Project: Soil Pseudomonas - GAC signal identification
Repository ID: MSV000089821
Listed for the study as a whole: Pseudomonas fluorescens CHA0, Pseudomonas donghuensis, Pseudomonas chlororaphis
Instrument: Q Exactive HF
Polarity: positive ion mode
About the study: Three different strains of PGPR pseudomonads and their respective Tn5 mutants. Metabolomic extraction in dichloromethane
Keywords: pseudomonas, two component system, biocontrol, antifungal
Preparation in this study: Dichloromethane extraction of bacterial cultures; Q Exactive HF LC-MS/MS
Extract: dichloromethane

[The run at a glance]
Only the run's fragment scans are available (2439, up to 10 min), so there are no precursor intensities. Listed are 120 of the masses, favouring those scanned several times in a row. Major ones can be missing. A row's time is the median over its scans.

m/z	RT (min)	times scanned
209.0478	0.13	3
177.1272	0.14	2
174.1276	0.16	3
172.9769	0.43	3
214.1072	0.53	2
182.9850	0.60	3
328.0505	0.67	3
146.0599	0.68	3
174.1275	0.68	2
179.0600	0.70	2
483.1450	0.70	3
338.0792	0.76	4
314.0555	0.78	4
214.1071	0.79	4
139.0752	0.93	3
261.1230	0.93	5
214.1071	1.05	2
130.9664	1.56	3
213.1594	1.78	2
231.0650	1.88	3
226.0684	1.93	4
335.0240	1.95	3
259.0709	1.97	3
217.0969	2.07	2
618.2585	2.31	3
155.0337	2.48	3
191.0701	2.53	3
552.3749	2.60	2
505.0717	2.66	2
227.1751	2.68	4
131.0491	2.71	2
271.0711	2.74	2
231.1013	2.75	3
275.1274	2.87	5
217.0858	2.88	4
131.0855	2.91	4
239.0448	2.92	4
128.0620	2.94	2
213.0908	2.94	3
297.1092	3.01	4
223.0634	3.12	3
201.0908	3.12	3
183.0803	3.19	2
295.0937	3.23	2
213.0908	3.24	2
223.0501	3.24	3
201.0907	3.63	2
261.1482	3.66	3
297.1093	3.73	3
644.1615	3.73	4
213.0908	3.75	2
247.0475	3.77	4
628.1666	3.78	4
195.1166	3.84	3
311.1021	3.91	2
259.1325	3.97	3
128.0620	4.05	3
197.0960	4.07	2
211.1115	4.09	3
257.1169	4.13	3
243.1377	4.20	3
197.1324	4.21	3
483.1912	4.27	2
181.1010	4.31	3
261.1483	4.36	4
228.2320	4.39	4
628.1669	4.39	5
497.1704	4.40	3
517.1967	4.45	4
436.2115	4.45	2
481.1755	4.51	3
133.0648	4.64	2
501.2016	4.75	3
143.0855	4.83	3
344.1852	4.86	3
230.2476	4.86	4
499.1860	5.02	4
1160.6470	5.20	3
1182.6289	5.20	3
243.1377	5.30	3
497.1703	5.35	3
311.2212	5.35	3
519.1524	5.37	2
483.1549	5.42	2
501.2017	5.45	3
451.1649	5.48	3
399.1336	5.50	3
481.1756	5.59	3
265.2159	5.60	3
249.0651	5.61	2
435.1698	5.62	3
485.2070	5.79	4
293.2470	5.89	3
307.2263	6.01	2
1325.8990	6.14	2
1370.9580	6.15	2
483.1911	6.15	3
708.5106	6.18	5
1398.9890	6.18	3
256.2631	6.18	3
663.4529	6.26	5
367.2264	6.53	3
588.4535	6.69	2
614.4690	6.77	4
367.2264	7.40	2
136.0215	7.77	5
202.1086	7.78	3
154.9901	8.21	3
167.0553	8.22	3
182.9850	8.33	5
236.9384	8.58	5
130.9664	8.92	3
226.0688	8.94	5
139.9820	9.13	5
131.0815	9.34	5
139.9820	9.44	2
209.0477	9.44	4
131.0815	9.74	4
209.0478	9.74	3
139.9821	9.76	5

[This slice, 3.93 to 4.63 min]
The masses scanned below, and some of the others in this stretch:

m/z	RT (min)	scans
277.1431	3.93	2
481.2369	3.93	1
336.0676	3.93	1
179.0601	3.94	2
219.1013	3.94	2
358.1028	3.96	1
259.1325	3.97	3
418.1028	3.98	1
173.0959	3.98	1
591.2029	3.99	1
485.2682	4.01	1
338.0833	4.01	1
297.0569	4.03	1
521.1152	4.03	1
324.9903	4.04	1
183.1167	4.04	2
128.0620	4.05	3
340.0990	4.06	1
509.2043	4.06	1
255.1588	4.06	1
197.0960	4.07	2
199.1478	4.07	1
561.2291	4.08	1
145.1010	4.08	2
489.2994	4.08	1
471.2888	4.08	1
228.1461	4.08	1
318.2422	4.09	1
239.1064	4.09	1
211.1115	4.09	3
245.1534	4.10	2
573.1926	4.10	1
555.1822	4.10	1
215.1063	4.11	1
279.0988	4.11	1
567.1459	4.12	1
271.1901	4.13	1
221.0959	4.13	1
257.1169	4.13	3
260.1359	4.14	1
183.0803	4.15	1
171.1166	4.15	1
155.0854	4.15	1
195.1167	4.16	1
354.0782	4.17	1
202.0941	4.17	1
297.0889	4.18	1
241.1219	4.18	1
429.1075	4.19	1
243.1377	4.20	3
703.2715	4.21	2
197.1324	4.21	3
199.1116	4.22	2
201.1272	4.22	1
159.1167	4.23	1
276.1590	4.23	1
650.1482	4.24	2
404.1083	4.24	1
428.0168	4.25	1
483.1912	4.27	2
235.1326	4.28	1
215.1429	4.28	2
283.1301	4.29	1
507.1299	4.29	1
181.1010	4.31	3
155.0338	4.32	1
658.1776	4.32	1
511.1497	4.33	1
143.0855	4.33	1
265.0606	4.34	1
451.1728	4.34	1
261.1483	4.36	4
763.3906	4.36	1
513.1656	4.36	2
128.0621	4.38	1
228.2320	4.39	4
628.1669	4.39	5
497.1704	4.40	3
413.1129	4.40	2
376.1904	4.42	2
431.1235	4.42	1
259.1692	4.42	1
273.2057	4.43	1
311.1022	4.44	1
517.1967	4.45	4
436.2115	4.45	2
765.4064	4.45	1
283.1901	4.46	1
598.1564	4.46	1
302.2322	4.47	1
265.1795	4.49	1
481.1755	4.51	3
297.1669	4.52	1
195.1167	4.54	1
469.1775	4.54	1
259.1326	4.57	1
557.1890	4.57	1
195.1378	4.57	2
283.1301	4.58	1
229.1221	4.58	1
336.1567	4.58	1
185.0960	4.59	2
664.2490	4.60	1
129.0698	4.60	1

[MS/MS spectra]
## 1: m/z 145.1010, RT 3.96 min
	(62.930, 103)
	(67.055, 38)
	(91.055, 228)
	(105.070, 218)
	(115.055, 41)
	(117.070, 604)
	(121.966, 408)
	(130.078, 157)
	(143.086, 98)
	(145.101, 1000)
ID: Ion formula C11H13+; adduct and structure open. (p = 1.00).
Fragment ions: 145.101 = precursor; 130.078 = C10H10+•; 117.070 = C9H9+ loss of C2H4; 115.055 = C9H7+ loss of C2H6; 105.070 = C8H9+ loss of C3H4; 91.055 = C7H7+ loss of C4H6; 67.055 = C5H7+ loss of C6H6

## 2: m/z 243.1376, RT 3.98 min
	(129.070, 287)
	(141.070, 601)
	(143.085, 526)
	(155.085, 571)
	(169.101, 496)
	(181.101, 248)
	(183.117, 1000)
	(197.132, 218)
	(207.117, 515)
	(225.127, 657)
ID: Ion formula C16H19O2+; adduct and structure open. (p = 1.00).
Fragment ions: 225.127 = C16H17O+ loss of H2O; 207.117 = C16H15+ loss of 2 H2O; 197.132 = C15H17+ loss of CH2O2; 183.117 = C14H15+ loss of C2H4O2; 181.101 = C14H13+ loss of C2H6O2; 169.101 = C13H13+ loss of C3H6O2; 155.085 = C12H11+ loss of C4H8O2; 143.085 = C11H11+ loss of C5H8O2; 141.070 = C11H9+ loss of C5H10O2; 129.070 = C10H9+ loss of C6H10O2

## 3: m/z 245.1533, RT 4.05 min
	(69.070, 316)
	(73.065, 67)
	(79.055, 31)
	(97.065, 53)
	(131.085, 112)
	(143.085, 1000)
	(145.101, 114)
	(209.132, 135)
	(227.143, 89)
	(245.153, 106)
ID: Ion formula C16H21O2+; adduct and structure open. (p = 1.00).
Fragment ions: 245.153 = precursor; 227.143 = C16H19O+ loss of H2O; 209.132 = C16H17+ loss of 2 H2O; 145.101 = C11H13+ loss of C5H8O2; 143.085 = C11H11+ loss of C5H10O2; 131.085 = C10H11+ loss of C6H10O2; 97.065 = C6H9O+ loss of C10H12O; 73.065 = C4H9O+ loss of C12H12O; 69.070 = C5H9+ loss of C11H12O2

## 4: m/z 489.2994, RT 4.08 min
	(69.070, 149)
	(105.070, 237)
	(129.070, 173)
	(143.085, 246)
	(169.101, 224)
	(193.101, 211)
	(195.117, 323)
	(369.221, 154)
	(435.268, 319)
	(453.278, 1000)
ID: Best ion formula, uncertain: C32H41O4+. (p = 0.77).
Fragment ions: 453.278 = C32H37O2+ loss of 2 H2O; 435.268 = C32H35O+ loss of 3 H2O; 369.221 = C27H29O+ loss of C5H12O3; 195.117 = C15H15+; 193.101 = C15H13+; 169.101 = C13H13+; 143.085 = C11H11+; 129.070 = C10H9+; 105.070 = C8H9+; 69.070 = C5H9+

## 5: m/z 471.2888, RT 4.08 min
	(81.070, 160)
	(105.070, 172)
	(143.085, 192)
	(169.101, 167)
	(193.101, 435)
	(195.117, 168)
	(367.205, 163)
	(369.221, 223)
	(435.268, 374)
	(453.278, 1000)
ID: Best ion formula, uncertain: C32H39O3+. (p = 0.65).
Fragment ions: 453.278 = C32H37O2+ loss of H2O; 435.268 = C32H35O+ loss of 2 H2O; 369.221 = C27H29O+ loss of C5H10O2; 367.205 = C27H27O+ loss of C5H12O2; 195.117 = C15H15+; 193.101 = C15H13+; 169.101 = C13H13+; 143.085 = C11H11+; 105.070 = C8H9+; 81.070 = C6H9+

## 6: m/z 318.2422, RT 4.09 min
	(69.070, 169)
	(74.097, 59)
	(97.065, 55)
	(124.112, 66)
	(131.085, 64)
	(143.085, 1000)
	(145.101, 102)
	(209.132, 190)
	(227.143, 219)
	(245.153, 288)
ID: Ion formula C20H32NO2+; adduct and structure open. (p = 0.97).
Fragment ions: 245.153 = C16H21O2+ loss of C4H11N; 145.101 = C11H13+ loss of C9H19NO2; 143.085 = C11H11+ loss of C9H21NO2; 131.085 = C10H11+ loss of C10H21NO2; 124.112 = C8H14N+ loss of C12H18O2; 97.065 = C6H9O+; 74.097 = C4H12N+; 69.070 = C5H9+

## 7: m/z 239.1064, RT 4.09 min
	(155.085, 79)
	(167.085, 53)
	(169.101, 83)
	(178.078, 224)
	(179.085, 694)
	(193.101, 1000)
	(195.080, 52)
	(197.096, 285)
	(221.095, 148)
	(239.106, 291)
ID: Ion formula C16H15O2+; adduct and structure open. (p = 0.99).
Fragment ions: 239.106 = precursor; 221.095 = C16H13O+ loss of H2O; 197.096 = C14H13O+ loss of C2H2O; 195.080 = C14H11O+ loss of C2H4O; 193.101 = C15H13+ loss of CH2O2; 179.085 = C14H11+ loss of C2H4O2; 178.078 = C14H10+•; 169.101 = C13H13+ loss of C3H2O2; 167.085 = C13H11+ loss of C3H4O2; 155.085 = C12H11+ loss of C4H4O2

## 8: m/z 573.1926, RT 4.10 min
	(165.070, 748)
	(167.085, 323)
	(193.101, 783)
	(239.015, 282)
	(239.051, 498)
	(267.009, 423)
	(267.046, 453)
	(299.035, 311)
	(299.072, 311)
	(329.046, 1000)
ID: Tentative formulas, best first: C24H33N2O14+ 0.35.

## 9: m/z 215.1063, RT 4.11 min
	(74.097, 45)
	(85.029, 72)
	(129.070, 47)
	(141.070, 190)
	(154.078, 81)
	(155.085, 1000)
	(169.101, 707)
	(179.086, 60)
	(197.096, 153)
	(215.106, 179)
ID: Ion C14H15O2+, likely [M+H]+ of C14H14O2; structure open. (p = 0.75).
Fragment ions: 215.106 = precursor; 197.096 = C14H13O+ loss of H2O; 179.086 = C14H11+ loss of 2 H2O; 169.101 = C13H13+ loss of CH2O2; 155.085 = C12H11+ loss of C2H4O2; 141.070 = C11H9+ loss of C3H6O2; 129.070 = C10H9+ loss of C4H6O2; 85.029 = C4H5O2+ loss of C10H10

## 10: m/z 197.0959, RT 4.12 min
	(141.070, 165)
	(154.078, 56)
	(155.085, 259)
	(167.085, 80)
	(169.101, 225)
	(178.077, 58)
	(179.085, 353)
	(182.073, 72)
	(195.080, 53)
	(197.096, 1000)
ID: Appears at about the same time as scan 9, and together they fit one molecule, C14H14O2, as [M+H]+ there and [M+H-H2O]+ here. The ion is then C14H13O+.
Fragment ions: 197.096 = precursor; 182.073 = C13H10O+•; 179.085 = C14H11+ loss of H2O; 169.101 = C13H13+ loss of CO; 167.085 = C13H11+ loss of CH2O; 155.085 = C12H11+ loss of C2H2O; 154.078 = C12H10+•; 141.070 = C11H9+ loss of C3H4O

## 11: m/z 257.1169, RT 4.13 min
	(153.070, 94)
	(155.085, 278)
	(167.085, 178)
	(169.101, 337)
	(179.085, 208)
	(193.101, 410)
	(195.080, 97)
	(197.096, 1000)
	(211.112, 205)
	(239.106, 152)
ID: Ion formula C16H17O3+; adduct and structure open. (p = 1.00).
Fragment ions: 239.106 = C16H15O2+ loss of H2O; 211.112 = C15H15O+ loss of CH2O2; 197.096 = C14H13O+ loss of C2H4O2; 195.080 = C14H11O+ loss of C2H6O2; 193.101 = C15H13+ loss of CH2O2 + H2O; 179.085 = C14H11+ loss of C2H6O3; 169.101 = C13H13+ loss of C3H4O3; 167.085 = C13H11+ loss of C3H6O3; 155.085 = C12H11+ loss of C4H6O3; 153.070 = C12H9+ loss of C4H8O3

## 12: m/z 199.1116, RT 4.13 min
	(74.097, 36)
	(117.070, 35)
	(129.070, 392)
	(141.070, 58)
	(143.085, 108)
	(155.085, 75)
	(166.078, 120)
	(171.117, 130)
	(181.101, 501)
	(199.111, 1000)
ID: Ion formula C14H15O+; adduct and structure open. (p = 1.00).
Fragment ions: 199.111 = precursor; 181.101 = C14H13+ loss of H2O; 171.117 = C13H15+ loss of CO; 166.078 = C13H10+•; 155.085 = C12H11+ loss of C2H4O; 143.085 = C11H11+ loss of C3H4O; 141.070 = C11H9+ loss of C3H6O; 129.070 = C10H9+ loss of C4H6O; 117.070 = C9H9+ loss of C5H6O

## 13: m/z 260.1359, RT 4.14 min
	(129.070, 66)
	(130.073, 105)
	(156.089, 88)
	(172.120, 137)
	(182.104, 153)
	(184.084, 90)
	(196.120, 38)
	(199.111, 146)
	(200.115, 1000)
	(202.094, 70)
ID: Ion formula C16H19O3+; adduct and structure open. What was isolated is the M+1 isotope of that ion.

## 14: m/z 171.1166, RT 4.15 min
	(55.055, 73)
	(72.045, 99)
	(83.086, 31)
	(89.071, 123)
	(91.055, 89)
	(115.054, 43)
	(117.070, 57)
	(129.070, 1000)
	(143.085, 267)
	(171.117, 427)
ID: Ion formula C13H15+; adduct and structure open. (p = 0.99).
Fragment ions: 171.117 = precursor; 143.085 = C11H11+ loss of C2H4; 129.070 = C10H9+ loss of C3H6; 117.070 = C9H9+ loss of C4H6; 115.054 = C9H7+ loss of C4H8; 91.055 = C7H7+ loss of C6H8; 55.055 = C4H7+ loss of C9H8

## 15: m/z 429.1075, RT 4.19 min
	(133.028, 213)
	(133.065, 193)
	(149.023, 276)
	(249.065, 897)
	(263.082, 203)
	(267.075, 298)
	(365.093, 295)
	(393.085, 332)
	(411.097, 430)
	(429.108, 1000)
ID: Neutral losses: H2O to 411.097, CH2O2 + H2O to 365.093. Low-mass fragments fit 149.023 C8H5O3+.

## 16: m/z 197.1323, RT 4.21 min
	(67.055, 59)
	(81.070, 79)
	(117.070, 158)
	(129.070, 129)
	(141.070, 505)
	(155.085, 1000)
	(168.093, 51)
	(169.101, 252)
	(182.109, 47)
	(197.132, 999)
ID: Ion formula C15H17+; adduct and structure open. (p = 1.00).
Fragment ions: 197.132 = precursor; 169.101 = C13H13+ loss of C2H4; 155.085 = C12H11+ loss of C3H6; 141.070 = C11H9+ loss of C4H8; 129.070 = C10H9+ loss of C5H8; 117.070 = C9H9+ loss of C6H8; 81.070 = C6H9+ loss of C9H8; 67.055 = C5H7+ loss of C10H10

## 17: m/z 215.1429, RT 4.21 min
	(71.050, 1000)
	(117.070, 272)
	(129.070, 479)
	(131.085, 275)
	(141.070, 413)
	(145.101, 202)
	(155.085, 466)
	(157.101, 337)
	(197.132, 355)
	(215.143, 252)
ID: Ion formula C15H19O+; adduct and structure open. (p = 1.00).
Fragment ions: 215.143 = precursor; 197.132 = C15H17+ loss of H2O; 157.101 = C12H13+ loss of C3H6O; 155.085 = C12H11+ loss of C3H8O; 145.101 = C11H13+ loss of C4H6O; 141.070 = C11H9+ loss of C4H10O; 131.085 = C10H11+ loss of C5H8O; 129.070 = C10H9+ loss of C5H10O; 117.070 = C9H9+ loss of C6H10O; 71.050 = C4H7O+ loss of C11H12

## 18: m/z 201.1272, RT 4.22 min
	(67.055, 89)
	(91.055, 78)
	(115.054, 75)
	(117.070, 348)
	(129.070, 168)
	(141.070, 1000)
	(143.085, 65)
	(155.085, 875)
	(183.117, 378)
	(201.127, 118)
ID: Ion formula C14H17O+; adduct and structure open. (p = 0.99).
Fragment ions: 201.127 = precursor; 183.117 = C14H15+ loss of H2O; 155.085 = C12H11+ loss of C2H6O; 143.085 = C11H11+ loss of C3H6O; 141.070 = C11H9+ loss of C3H8O; 129.070 = C10H9+ loss of C4H8O; 117.070 = C9H9+ loss of C5H8O; 115.054 = C9H7+ loss of C5H10O; 91.055 = C7H7+ loss of C7H10O; 67.055 = C5H7+ loss of C9H10O

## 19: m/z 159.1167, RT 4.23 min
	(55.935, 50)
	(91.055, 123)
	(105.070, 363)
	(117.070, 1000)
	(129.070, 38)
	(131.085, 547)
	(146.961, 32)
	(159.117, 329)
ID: Ion formula C12H15+; adduct and structure open. (p = 1.00).
Fragment ions: 159.117 = precursor; 131.085 = C10H11+ loss of C2H4; 117.070 = C9H9+ loss of C3H6; 105.070 = C8H9+ loss of C4H6; 91.055 = C7H7+ loss of C5H8

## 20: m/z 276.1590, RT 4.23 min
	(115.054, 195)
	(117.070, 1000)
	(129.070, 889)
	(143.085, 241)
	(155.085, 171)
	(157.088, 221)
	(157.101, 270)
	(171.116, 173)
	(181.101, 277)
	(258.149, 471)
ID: Ion C16H22NO3+, likely [M+H]+ of C16H21NO3; structure open. (p = 0.84).
Fragment ions: 258.149 = C16H20NO2+ loss of H2O; 181.101 = C14H13+; 171.116 = C13H15+ loss of C3H7NO3; 157.101 = C12H13+ loss of C4H9NO3; 157.088 = C11H11N+•; 155.085 = C12H11+ loss of C4H11NO3; 143.085 = C11H11+ loss of C5H11NO3; 129.070 = C10H9+ loss of C6H13NO3; 117.070 = C9H9+ loss of C7H13NO3; 115.054 = C9H7+ loss of C7H15NO3

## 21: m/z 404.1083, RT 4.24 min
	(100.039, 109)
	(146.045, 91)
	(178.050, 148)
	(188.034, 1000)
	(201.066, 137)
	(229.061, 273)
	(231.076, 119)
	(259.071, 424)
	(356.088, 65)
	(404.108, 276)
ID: Low-mass fragments fit 146.045 C5H8NO4+, 100.039 C4H6NO2+.

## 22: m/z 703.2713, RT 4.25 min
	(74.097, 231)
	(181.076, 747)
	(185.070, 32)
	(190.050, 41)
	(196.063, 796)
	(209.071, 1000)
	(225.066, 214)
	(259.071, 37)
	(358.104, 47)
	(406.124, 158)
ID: Low-mass fragments fit 74.097 C4H12N+.

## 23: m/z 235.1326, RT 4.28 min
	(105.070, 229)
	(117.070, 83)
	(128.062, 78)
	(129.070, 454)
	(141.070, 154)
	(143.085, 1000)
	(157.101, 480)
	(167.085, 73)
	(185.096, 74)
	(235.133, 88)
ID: Ion formula C14H19O3+; adduct and structure open. (p = 1.00).
Fragment ions: 235.133 = precursor; 185.096 = C13H13O+; 167.085 = C13H11+; 157.101 = C12H13+ loss of C2H6O3; 143.085 = C11H11+ loss of C3H8O3; 141.070 = C11H9+; 129.070 = C10H9+ loss of C4H10O3; 117.070 = C9H9+ loss of C5H10O3; 105.070 = C8H9+ loss of C6H10O3

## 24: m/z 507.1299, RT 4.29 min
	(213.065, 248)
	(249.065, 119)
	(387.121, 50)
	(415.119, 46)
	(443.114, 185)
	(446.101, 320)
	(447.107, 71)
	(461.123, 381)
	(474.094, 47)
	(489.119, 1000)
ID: Neutral losses: CH2O2 + H2O to 443.114. Tentative formulas, best first: C24H23F3N2O5P+ 0.08.

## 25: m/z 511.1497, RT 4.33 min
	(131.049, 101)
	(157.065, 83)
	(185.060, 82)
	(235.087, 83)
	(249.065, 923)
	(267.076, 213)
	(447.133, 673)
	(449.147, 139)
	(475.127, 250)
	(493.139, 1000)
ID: Neutral losses: H2O to 493.139. Low-mass fragments fit 131.049 C9H7O+.

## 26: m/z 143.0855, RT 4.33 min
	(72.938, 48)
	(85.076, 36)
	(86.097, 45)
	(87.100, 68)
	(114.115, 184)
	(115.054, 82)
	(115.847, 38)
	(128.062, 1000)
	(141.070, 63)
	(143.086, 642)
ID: Ion formula C11H11+; adduct and structure open. (p = 0.97).
Fragment ions: 143.086 = precursor; 128.062 = C10H8+•; 115.054 = C9H7+ loss of C2H4

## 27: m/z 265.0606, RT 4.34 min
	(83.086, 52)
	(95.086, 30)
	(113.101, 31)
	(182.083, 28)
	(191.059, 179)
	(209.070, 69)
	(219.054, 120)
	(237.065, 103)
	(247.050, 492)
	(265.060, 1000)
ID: Neutral losses: H2O to 247.050, CO to 237.065, C2H2O3 to 191.059.

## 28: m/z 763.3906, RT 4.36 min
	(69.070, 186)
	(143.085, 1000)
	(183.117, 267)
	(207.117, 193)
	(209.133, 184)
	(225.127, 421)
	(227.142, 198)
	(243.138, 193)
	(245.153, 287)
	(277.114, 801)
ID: Low-mass fragments fit 143.085 C11H11+.

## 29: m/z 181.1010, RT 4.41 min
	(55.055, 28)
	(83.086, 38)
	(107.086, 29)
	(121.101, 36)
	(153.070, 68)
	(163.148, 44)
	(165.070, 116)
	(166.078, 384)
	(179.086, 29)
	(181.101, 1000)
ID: Ion formula C14H13+; adduct and structure open. (p = 0.99).
Fragment ions: 181.101 = precursor; 166.078 = C13H10+•; 165.070 = C13H9+ loss of CH4; 153.070 = C12H9+ loss of C2H4; 55.055 = C4H7+ loss of C10H6

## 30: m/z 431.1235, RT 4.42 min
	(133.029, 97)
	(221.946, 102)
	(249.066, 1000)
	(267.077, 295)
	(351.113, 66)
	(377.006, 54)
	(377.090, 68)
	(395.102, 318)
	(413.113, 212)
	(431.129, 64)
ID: Best ion formula, uncertain: C24H19N2O6+. This ion alone may not settle the call. (p = 0.89).
Fragment ions: 431.129 = precursor; 413.113 = C24H17N2O5+ loss of H2O; 395.102 = C24H15N2O4+ loss of 2 H2O; 351.113 = C23H15N2O2+ loss of CH4O4; 267.077 = C15H11N2O3+ loss of C9H8O3; 249.066 = C15H9N2O2+ loss of C9H10O4; 133.029 = C8H5O2+

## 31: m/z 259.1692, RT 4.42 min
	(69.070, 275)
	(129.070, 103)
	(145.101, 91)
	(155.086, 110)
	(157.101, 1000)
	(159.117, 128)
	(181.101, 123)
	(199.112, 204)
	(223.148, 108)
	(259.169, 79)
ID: Ion formula C17H23O2+; adduct and structure open. (p = 1.00).
Fragment ions: 259.169 = precursor; 223.148 = C17H19+ loss of 2 H2O; 199.112 = C14H15O+ loss of C3H8O; 181.101 = C14H13+; 159.117 = C12H15+ loss of C5H8O2; 157.101 = C12H13+ loss of C5H10O2; 155.086 = C12H11+ loss of C5H12O2; 145.101 = C11H13+ loss of C6H10O2; 129.070 = C10H9+ loss of C7H14O2; 69.070 = C5H9+ loss of C12H14O2

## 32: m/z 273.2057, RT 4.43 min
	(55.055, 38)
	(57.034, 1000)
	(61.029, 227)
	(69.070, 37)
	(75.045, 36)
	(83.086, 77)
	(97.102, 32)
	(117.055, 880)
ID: Ion C15H29O4+, likely [M+H]+ of C15H28O4; structure open. (p = 0.94).
Chance of each structure for C15H28O4 [M+H]+: (2-nonyl-1,3-dioxolan-4-yl)methyl acetate, CCCCCCCCCC1OCC(COC(C)=O)O1 0.43; something else 0.57
Fragment ions: 117.055 = C5H9O3+ loss of C10H20O; 83.086 = C6H11+ loss of C9H18O4; 61.029 = C2H5O2+; 57.034 = C3H5O+

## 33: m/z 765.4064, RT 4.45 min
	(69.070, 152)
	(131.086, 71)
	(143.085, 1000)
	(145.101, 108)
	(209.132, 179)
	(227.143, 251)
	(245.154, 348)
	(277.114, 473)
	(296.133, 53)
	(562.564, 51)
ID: Low-mass fragments fit 145.101 C11H13+, 143.085 C11H11+, 131.086 C10H11+, 69.070 C5H9+.

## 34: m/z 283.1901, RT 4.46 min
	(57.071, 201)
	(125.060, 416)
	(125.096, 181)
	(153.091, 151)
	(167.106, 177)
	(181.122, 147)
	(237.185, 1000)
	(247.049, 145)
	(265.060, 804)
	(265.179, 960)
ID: Ion formula C16H27O4+; adduct and structure open. (p = 0.99).
Fragment ions: 265.179 = C16H25O3+ loss of H2O; 237.185 = C15H25O2+ loss of CH2O2; 181.122 = C11H17O2+ loss of C5H10O2; 167.106 = C10H15O2+ loss of C6H12O2; 153.091 = C9H13O2+ loss of C7H14O2; 125.096 = C8H13O+ loss of C8H14O3; 125.060 = C7H9O2+ loss of C9H18O2; 57.071 = C4H9+

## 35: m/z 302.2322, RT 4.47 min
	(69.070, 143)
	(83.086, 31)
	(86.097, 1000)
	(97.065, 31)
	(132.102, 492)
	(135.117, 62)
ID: Ion C16H32NO4+, likely [M+H]+ of C16H31NO4; structure open. (p = 0.99). Class: Carboxylic acids and derivatives.
Fragment ions: 135.117 = C10H15+; 132.102 = C6H14NO2+ loss of C10H18O2; 86.097 = C5H12N+; 69.070 = C5H9+

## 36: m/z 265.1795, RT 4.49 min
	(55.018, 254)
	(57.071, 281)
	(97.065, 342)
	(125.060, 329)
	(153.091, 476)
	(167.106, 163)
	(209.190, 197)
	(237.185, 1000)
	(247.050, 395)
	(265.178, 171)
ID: Ion formula C16H25O3+; adduct and structure open. (p = 1.00).
Fragment ions: 265.178 = precursor; 237.185 = C15H25O2+ loss of CO; 209.190 = C14H25O+ loss of C2O2; 167.106 = C10H15O2+ loss of C6H10O; 153.091 = C9H13O2+ loss of C7H12O; 125.060 = C7H9O2+ loss of C9H16O; 97.065 = C6H9O+ loss of C10H16O2; 57.071 = C4H9+; 55.018 = C3H3O+

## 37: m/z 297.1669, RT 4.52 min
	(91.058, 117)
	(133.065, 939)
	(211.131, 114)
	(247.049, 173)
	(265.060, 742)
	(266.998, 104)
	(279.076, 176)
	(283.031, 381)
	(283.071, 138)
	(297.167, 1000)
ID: Best ion formula, uncertain: C14H26NaO5+. This ion alone may not settle the call.

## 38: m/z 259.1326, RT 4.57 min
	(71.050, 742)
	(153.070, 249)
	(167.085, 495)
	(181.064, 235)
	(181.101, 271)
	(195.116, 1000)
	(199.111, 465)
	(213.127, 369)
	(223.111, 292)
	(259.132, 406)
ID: Ion formula C16H19O3+; adduct and structure open. (p = 0.99).
Fragment ions: 259.132 = precursor; 223.111 = C16H15O+ loss of 2 H2O; 213.127 = C15H17O+ loss of CH2O2; 199.111 = C14H15O+ loss of C2H4O2; 195.116 = C15H15+ loss of CH2O2 + H2O; 181.101 = C14H13+ loss of C2H6O3; 181.064 = C13H9O+; 167.085 = C13H11+ loss of C3H8O3; 153.070 = C12H9+ loss of C4H10O3; 71.050 = C4H7O+ loss of C12H12O2

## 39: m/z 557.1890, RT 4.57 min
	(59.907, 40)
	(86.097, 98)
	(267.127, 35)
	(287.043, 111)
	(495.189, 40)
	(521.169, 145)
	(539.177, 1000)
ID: Neutral losses: 2 H2O to 521.169. Low-mass fragments fit 86.097 C5H12N+.

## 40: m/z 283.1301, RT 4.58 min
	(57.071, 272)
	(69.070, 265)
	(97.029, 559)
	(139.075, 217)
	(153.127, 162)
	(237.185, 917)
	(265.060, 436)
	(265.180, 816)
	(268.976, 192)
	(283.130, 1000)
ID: Ion formula C16H20NaO3+; adduct and structure open. This ion alone may not settle the call.

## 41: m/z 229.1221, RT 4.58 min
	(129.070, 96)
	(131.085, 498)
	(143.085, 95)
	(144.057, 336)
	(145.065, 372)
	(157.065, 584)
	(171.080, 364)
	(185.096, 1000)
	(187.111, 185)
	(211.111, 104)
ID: Ion formula C15H17O2+; adduct and structure open. (p = 1.00).
Fragment ions: 187.111 = C13H15O+ loss of C2H2O; 185.096 = C13H13O+ loss of C2H4O; 171.080 = C12H11O+ loss of C3H6O; 157.065 = C11H9O+ loss of C4H8O; 145.065 = C10H9O+ loss of C5H8O; 144.057 = C10H8O+•; 143.085 = C11H11+ loss of C4H6O2; 131.085 = C10H11+ loss of C5H6O2; 129.070 = C10H9+ loss of C5H8O2

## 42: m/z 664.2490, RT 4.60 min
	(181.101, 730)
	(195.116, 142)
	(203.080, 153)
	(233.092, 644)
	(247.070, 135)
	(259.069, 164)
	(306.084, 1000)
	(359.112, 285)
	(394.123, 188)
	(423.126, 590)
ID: Unassigned.

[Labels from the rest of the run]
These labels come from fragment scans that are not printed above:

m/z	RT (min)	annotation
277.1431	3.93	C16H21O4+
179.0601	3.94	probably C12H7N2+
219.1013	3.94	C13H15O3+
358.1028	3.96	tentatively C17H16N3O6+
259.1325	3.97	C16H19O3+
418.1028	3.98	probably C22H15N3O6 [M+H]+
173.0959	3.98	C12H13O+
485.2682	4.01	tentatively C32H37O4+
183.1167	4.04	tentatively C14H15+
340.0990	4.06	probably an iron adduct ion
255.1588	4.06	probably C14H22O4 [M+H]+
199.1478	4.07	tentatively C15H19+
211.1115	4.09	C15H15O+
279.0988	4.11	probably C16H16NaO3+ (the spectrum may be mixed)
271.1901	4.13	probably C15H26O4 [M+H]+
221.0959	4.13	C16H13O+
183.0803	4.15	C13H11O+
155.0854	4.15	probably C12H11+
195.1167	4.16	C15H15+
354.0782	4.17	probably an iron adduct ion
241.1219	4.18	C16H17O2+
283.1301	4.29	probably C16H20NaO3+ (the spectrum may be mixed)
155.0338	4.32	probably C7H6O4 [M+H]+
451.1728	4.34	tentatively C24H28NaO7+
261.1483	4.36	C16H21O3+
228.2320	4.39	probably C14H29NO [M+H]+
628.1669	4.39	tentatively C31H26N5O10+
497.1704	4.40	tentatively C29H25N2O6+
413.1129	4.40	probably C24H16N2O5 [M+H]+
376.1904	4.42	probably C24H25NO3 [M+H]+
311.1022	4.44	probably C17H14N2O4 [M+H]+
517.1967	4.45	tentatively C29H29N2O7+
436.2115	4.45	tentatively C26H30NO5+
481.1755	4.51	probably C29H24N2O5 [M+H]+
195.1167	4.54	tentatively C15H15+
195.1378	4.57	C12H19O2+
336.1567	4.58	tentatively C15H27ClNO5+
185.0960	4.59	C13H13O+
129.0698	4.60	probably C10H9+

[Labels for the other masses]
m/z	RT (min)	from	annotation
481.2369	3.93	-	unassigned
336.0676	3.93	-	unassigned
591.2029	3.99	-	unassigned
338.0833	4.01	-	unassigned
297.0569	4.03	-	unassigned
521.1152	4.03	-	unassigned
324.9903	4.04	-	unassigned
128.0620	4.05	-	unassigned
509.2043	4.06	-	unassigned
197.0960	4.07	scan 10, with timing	probably [M+H-H2O]+ of the molecule that gives 215.1063 (C14H14O2)
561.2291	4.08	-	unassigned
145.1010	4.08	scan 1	C11H13+
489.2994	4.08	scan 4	tentatively C32H41O4+
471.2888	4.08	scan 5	tentatively C32H39O3+
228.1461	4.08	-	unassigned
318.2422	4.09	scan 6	C20H32NO2+
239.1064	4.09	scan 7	C16H15O2+
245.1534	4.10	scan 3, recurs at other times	C16H21O2+ (perhaps background, or a peak's tail)
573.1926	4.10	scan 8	unassigned
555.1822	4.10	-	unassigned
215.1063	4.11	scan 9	probably C14H14O2 [M+H]+
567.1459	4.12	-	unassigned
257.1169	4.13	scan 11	C16H17O3+
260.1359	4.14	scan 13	perhaps an isotope peak of C16H19O3+
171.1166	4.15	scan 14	C13H15+
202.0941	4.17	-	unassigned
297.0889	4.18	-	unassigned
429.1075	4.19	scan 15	unassigned
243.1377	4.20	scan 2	C16H19O2+
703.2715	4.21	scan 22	unassigned
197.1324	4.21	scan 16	C15H17+
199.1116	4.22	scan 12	C14H15O+
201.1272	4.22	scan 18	C14H17O+
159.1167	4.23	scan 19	C12H15+
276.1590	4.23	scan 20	probably C16H21NO3 [M+H]+
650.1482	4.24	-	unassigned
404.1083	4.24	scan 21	unassigned
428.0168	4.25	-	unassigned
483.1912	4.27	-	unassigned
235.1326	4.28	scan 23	C14H19O3+
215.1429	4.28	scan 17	C15H19O+
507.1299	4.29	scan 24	unassigned
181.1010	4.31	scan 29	C14H13+
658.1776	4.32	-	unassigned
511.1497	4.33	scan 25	unassigned
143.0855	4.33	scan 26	C11H11+
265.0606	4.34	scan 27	unassigned
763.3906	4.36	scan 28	unassigned
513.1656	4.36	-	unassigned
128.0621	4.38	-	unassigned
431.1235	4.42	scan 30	tentatively C24H19N2O6+
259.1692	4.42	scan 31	C17H23O2+
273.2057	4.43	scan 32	probably C15H28O4 [M+H]+
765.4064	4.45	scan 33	unassigned
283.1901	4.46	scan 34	C16H27O4+
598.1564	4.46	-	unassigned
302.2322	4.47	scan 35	probably C16H31NO4 [M+H]+
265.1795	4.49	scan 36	C16H25O3+
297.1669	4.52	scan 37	tentatively C14H26NaO5+
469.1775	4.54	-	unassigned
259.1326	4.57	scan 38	C16H19O3+
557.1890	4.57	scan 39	unassigned
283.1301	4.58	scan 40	probably C16H20NaO3+
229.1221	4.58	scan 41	C15H17O2+
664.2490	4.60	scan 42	unassigned

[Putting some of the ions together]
- At 4.11 min, 2 masses probably come from one molecule, C14H14O2: 215.1063 [M+H]+ and 197.0960 [M+H-H2O]+.